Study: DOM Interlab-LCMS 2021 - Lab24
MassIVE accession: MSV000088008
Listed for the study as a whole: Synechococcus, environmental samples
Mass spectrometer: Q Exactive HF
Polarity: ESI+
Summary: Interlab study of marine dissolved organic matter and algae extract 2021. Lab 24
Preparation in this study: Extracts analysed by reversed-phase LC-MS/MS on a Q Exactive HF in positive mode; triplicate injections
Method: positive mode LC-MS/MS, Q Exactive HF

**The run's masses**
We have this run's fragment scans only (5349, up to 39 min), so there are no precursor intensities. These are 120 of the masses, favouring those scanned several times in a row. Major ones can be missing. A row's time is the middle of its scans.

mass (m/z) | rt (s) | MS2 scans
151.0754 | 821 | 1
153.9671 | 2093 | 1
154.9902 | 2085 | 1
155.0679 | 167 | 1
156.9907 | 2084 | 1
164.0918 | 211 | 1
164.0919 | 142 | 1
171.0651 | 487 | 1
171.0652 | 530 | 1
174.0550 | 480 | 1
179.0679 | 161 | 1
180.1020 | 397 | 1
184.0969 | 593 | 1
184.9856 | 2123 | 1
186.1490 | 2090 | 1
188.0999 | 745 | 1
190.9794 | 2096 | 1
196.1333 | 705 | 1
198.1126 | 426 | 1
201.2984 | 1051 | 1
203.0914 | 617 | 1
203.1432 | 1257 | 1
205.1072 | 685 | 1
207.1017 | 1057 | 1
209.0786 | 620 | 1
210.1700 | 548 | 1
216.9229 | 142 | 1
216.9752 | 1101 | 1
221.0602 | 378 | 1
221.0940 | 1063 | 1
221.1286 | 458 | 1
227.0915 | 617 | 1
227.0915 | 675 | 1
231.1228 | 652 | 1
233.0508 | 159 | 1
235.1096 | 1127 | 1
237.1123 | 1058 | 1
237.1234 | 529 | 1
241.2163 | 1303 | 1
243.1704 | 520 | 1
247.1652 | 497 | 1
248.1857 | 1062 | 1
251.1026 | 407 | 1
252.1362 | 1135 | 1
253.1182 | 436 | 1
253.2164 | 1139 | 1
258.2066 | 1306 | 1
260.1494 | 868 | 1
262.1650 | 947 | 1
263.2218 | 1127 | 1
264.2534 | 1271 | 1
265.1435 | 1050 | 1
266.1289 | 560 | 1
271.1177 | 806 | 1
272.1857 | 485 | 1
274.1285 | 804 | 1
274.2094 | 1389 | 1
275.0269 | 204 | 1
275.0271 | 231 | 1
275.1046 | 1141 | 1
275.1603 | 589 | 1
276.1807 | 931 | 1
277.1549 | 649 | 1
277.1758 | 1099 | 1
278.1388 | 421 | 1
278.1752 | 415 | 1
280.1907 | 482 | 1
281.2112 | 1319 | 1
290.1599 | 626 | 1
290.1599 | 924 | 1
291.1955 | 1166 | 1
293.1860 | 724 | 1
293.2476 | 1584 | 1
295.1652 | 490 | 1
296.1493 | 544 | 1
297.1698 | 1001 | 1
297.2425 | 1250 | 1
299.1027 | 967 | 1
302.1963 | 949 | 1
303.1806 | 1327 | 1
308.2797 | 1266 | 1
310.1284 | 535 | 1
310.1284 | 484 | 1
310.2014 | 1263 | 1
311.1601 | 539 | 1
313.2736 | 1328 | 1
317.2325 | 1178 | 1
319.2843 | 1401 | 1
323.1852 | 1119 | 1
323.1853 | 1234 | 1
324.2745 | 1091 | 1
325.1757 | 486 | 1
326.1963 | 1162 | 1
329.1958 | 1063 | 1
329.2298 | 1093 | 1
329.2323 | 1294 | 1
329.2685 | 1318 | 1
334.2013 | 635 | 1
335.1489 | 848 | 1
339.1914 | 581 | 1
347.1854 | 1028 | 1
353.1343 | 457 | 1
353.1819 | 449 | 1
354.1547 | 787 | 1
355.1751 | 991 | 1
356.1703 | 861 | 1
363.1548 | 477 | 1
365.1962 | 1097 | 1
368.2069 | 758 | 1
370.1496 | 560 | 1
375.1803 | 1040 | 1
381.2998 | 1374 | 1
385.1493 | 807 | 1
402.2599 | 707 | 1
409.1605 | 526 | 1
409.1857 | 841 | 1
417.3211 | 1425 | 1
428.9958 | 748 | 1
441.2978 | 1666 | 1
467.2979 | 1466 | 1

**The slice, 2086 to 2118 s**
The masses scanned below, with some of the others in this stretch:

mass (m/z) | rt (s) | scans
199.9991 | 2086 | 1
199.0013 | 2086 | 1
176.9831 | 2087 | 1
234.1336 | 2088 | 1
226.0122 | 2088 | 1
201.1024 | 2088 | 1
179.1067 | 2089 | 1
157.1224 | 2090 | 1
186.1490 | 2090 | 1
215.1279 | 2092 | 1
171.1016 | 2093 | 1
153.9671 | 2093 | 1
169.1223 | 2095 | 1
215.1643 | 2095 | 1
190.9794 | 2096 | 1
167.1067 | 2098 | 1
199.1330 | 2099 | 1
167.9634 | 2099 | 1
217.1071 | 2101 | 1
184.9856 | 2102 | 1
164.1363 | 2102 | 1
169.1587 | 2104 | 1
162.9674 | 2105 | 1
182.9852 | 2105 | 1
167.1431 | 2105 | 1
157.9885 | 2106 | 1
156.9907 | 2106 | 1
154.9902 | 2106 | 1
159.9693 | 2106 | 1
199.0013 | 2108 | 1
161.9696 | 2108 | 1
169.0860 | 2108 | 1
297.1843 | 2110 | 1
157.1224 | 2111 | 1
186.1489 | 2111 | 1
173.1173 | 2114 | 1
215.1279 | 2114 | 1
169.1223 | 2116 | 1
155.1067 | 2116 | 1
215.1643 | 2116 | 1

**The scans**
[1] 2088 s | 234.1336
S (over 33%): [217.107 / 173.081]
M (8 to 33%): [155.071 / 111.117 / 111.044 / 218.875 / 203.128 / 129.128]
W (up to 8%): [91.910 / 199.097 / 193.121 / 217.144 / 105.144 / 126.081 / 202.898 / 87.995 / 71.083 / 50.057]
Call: Mass differences fit NH3 to 217.107. Likely Lactone G (AA-DEG), O=C1CCCCC(=O)OCCOCCO1 or a close isomer (C10H16O5, [M+NH4]+). Estimated probability 0.89.
Possible structures for C10H16O5 [M+NH4]+ (probability):
Lactone G (AA-DEG), O=C1CCCCC(=O)OCCOCCO1 (0.43)
none of these (0.57)

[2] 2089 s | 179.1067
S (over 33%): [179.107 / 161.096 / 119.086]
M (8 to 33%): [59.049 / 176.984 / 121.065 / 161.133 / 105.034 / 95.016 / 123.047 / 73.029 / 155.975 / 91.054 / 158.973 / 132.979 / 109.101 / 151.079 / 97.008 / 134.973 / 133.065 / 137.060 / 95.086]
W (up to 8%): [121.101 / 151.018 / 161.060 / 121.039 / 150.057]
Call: C11H15O2+; most likely C11H14O2 as [M+H]+. No structure assigned. Estimated probability 0.92.

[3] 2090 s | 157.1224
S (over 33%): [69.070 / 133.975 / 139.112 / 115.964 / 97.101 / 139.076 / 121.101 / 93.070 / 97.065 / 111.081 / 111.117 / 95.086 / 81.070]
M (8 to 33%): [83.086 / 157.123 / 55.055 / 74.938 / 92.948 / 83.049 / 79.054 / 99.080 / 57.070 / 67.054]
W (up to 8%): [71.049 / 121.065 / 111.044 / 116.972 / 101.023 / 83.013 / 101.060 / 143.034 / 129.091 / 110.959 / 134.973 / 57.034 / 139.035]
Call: Fragment formulas: 139.112 C9H15O+, 121.101 C9H13+, 97.101 C7H13+, 69.070 C5H9+. C9H17O2+; most likely C9H16O2 as [M+H]+. No structure assigned. Estimated probability 0.93.
Possible structures for C9H16O2 [M+H]+ (probability):
Delta-nonalactone, CCCCC1CCCC(=O)O1 (0.10)
Allyl hexanoate, C=CCOC(=O)CCCCC (0.08)
Hept-trans-2-en-1-yl acetate, CCCCC=CCOC(C)=O (0.06)
8-ethyloxocan-2-one, CCC1CCCCCC(=O)O1 (0.06)
-Nonanolactone, CCCCCC1CCC(=O)O1 (0.05)
none of these (0.65)

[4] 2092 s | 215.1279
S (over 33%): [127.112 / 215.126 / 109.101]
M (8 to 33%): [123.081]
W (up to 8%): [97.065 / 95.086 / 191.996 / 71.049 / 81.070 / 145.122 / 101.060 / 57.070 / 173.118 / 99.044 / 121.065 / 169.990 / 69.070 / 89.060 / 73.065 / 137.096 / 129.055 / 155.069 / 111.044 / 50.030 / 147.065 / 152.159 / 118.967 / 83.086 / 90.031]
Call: Assigned ions: 127.112 C8H15O+, 123.081 C8H11O+, 109.101 C8H13+, 97.065 C6H9O+. C11H19O4+; most likely C11H18O4 as [M+H]+. No structure assigned. Estimated probability 0.94.

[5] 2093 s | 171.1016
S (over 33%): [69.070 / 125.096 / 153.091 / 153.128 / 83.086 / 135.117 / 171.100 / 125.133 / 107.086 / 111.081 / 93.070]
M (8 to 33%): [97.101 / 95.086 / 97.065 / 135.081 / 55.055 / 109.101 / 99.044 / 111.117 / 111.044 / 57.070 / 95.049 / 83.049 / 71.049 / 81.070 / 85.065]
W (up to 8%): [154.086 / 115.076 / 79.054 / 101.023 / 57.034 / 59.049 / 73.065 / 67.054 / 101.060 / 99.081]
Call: C9H15O3+; most likely C9H14O3 as [M+H]+. No structure assigned. Estimated probability 0.94.

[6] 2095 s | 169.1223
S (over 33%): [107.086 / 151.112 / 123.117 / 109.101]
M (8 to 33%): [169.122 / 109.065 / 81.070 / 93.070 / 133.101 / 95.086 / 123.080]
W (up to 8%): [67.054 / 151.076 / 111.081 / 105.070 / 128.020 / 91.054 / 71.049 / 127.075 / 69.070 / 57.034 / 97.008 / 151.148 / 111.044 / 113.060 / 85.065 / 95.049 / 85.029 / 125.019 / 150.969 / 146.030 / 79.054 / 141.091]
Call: Assigned ions: 151.112 C10H15O+, 123.117 C9H15+, 109.101 C8H13+, 109.065 C7H9O+, 107.086 C8H11+, 81.070 C6H9+. C10H17O2+; most likely C10H16O2 as [M+H]+. No structure assigned. Estimated probability 0.97.

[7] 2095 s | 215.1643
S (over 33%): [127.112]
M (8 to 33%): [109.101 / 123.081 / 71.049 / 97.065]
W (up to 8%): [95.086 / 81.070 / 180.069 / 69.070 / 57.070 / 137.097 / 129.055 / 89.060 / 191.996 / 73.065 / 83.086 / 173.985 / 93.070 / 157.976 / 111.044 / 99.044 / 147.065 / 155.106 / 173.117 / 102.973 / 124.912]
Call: C12H23O3+; most likely C12H22O3 as [M+H]+. No structure assigned. Estimated probability 0.91.

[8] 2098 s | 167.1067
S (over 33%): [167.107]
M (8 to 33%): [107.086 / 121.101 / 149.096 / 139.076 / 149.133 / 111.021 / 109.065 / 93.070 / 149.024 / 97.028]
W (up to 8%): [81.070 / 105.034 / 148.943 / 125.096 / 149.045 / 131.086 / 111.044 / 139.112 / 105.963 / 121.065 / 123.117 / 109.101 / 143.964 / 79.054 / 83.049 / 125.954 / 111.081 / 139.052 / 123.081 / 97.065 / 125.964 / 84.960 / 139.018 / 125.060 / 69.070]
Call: The ion is C10H15O2+. Estimated probability 1.00.

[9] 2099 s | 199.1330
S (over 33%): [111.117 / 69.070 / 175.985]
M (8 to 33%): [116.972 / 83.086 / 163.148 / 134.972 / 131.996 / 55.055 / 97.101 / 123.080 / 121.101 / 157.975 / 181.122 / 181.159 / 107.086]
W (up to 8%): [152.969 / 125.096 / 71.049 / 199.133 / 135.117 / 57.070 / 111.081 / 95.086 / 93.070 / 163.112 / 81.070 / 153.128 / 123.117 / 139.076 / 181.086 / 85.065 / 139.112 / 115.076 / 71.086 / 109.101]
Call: The ion is C11H19O3+. Estimated probability 0.99.

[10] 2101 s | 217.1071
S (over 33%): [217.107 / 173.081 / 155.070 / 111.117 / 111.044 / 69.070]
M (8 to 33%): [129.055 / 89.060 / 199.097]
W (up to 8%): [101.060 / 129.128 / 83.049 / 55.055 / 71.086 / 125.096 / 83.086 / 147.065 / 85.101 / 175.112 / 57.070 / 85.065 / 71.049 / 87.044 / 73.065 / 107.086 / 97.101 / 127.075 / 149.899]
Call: Assigned product ions: 173.081 C8H13O4+, 155.070 C8H11O3+, 111.117 C8H15+. Best ion formula, uncertain: C10H17O5+. Estimated probability 0.82.

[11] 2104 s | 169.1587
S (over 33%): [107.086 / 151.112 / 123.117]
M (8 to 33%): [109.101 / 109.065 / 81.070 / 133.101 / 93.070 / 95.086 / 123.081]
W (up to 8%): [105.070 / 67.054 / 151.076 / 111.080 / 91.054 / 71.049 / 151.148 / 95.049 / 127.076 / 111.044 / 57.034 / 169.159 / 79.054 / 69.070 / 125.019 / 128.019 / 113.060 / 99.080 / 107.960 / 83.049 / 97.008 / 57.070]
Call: Assigned ions: 123.117 C9H15+, 109.101 C8H13+, 107.086 C8H11+, 95.086 C7H11+, 81.070 C6H9+, 67.054 C5H7+. C11H21O+; most likely C11H20O as [M+H]+. No structure assigned. Estimated probability 0.90.

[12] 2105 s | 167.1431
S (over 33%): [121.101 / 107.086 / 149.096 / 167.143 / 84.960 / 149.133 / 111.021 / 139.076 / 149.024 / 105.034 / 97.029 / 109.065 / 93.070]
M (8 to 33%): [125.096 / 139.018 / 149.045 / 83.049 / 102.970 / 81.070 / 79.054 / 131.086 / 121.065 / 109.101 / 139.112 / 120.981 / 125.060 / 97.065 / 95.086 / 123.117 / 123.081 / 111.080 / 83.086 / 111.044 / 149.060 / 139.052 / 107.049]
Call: Assigned product ions: 149.133 C11H17+, 121.101 C9H13+, 107.086 C8H11+. The ion is C11H19O+. Estimated probability 1.00.

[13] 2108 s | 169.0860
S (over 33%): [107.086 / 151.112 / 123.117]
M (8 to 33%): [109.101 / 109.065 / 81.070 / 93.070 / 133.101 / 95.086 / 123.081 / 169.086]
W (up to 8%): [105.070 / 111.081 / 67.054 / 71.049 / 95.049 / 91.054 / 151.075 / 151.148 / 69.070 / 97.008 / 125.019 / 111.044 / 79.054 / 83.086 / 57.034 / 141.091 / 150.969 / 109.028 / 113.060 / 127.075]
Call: Fragments: 123.081 C8H11O+, 109.065 C7H9O+, 107.086 C8H11+, 95.086 C7H11+, 93.070 C7H9+, 81.070 C6H9+. C9H13O3+; most likely C9H12O3 as [M+H]+. No structure assigned. Estimated probability 0.92.

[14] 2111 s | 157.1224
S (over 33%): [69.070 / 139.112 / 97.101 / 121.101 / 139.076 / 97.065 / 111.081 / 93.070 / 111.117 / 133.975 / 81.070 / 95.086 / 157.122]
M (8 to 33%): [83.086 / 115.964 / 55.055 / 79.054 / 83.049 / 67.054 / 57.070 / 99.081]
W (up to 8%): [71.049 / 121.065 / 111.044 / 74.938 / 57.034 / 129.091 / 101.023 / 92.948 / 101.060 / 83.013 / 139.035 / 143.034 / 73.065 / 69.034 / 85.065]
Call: Fragments: 139.112 C9H15O+, 121.101 C9H13+, 97.101 C7H13+, 69.070 C5H9+. C9H17O2+; most likely C9H16O2 as [M+H]+. No structure assigned. Estimated probability 0.93.
Possible structures for C9H16O2 [M+H]+ (probability):
Hept-trans-2-en-1-yl acetate, CCCCC=CCOC(C)=O (0.03)
hex-2-en-1-yl propanoate, CCCC=CCOC(=O)CC (0.03)
Delta-nonalactone, CCCCC1CCCC(=O)O1 (0.03)
Allyl hexanoate, C=CCOC(=O)CCCCC (0.03)
none of these (0.88)

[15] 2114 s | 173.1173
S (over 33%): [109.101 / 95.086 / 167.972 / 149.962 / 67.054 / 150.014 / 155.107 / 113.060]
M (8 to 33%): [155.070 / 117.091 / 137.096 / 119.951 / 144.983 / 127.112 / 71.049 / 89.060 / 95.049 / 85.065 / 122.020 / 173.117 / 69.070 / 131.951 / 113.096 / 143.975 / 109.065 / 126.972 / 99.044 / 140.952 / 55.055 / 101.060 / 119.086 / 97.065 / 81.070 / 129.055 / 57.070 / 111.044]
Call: C9H17O3+; most likely C9H16O3 as [M+H]+. No structure assigned. Estimated probability 0.97.

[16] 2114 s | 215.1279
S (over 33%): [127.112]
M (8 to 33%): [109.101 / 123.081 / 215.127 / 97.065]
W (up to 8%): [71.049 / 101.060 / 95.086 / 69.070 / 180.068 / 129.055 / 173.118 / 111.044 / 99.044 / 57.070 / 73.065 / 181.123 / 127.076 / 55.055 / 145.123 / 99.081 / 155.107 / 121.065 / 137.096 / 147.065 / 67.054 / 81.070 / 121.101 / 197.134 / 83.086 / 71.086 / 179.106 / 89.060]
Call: C11H19O4+; most likely C11H18O4 as [M+H]+. No structure assigned. Estimated probability 0.95.

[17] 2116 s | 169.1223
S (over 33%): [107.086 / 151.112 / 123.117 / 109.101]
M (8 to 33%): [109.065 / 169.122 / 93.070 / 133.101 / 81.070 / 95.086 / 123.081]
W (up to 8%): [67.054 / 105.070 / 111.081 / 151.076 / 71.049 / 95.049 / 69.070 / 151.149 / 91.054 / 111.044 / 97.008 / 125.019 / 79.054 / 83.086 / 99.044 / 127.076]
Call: Peaks explained: 151.112 C10H15O+, 123.117 C9H15+, 109.101 C8H13+, 107.086 C8H11+. C10H17O2+; most likely C10H16O2 as [M+H]+. No structure assigned. Estimated probability 0.97.

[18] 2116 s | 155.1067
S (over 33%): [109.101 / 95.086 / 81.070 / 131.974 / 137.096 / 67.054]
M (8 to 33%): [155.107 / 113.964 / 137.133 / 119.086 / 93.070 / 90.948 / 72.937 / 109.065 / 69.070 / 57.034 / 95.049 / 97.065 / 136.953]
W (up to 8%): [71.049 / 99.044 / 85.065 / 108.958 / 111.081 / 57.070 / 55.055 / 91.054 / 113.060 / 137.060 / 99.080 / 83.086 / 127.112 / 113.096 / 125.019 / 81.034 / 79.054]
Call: Assigned ions: 137.096 C9H13O+, 119.086 C9H11+, 109.101 C8H13+, 95.086 C7H11+, 81.070 C6H9+, 67.054 C5H7+. The ion is C9H15O2+. Estimated probability 1.00.

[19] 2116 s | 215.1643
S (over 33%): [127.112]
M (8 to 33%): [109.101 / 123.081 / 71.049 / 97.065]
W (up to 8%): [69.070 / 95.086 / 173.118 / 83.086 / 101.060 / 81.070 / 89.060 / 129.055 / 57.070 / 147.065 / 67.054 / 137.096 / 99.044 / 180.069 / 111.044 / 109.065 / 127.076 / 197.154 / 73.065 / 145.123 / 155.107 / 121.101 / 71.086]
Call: Peaks explained: 127.112 C8H15O+, 109.101 C8H13+, 71.049 C4H7O+. The ion is C12H23O3+. Estimated probability 0.99.

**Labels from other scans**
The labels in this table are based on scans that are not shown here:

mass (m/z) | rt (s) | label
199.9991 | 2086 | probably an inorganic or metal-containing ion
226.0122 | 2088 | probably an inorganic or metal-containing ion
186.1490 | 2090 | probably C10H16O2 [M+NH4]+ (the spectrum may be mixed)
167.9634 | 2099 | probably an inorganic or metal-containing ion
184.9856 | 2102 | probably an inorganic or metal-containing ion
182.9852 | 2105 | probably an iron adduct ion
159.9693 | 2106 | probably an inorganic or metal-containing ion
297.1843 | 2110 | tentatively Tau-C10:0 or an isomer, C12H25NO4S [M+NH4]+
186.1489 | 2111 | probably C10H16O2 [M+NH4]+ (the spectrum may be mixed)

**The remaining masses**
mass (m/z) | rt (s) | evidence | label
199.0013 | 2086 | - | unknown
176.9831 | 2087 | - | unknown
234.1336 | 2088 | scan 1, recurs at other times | likely Lactone G (AA-DEG) or an isomer, C10H16O5 [M+NH4]+, usually a lab contaminant (perhaps background, or a peak's tail)
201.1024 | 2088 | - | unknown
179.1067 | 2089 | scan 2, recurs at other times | probably C11H14O2 [M+H]+ (perhaps background, or a peak's tail)
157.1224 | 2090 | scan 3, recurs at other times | probably C9H16O2 [M+H]+ (perhaps background, or a peak's tail)
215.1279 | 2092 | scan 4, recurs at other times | probably C11H18O4 [M+H]+ (perhaps background, or a peak's tail)
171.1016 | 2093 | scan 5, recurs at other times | probably C9H14O3 [M+H]+ (perhaps background, or a peak's tail)
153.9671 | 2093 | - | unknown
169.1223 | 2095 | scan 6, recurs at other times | probably C10H16O2 [M+H]+ (perhaps background, or a peak's tail)
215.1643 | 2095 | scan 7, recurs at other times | probably C12H22O3 [M+H]+ (perhaps background, or a peak's tail)
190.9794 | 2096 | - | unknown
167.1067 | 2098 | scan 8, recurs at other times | C10H15O2+ (perhaps background, or a peak's tail)
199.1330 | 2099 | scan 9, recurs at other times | C11H19O3+ (perhaps background, or a peak's tail)
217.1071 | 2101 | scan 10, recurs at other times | tentatively C10H17O5+ (perhaps background, or a peak's tail)
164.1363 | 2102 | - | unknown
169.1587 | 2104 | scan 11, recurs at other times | probably C11H20O [M+H]+ (perhaps background, or a peak's tail)
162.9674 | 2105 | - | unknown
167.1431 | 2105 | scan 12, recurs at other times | C11H19O+ (perhaps background, or a peak's tail)
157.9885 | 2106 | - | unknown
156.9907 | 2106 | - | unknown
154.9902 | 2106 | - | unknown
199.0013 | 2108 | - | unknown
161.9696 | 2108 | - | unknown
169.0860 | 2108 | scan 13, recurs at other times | probably C9H12O3 [M+H]+ (perhaps background, or a peak's tail)
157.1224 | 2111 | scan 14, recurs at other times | probably C9H16O2 [M+H]+ (perhaps background, or a peak's tail)
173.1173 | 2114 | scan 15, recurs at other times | probably C9H16O3 [M+H]+ (perhaps background, or a peak's tail)
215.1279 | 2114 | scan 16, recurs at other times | probably C11H18O4 [M+H]+ (perhaps background, or a peak's tail)
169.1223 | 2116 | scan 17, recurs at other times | probably C10H16O2 [M+H]+ (perhaps background, or a peak's tail)
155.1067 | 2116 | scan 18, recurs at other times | C9H15O2+ (perhaps background, or a peak's tail)
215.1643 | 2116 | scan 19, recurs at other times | C12H23O3+ (perhaps background, or a peak's tail)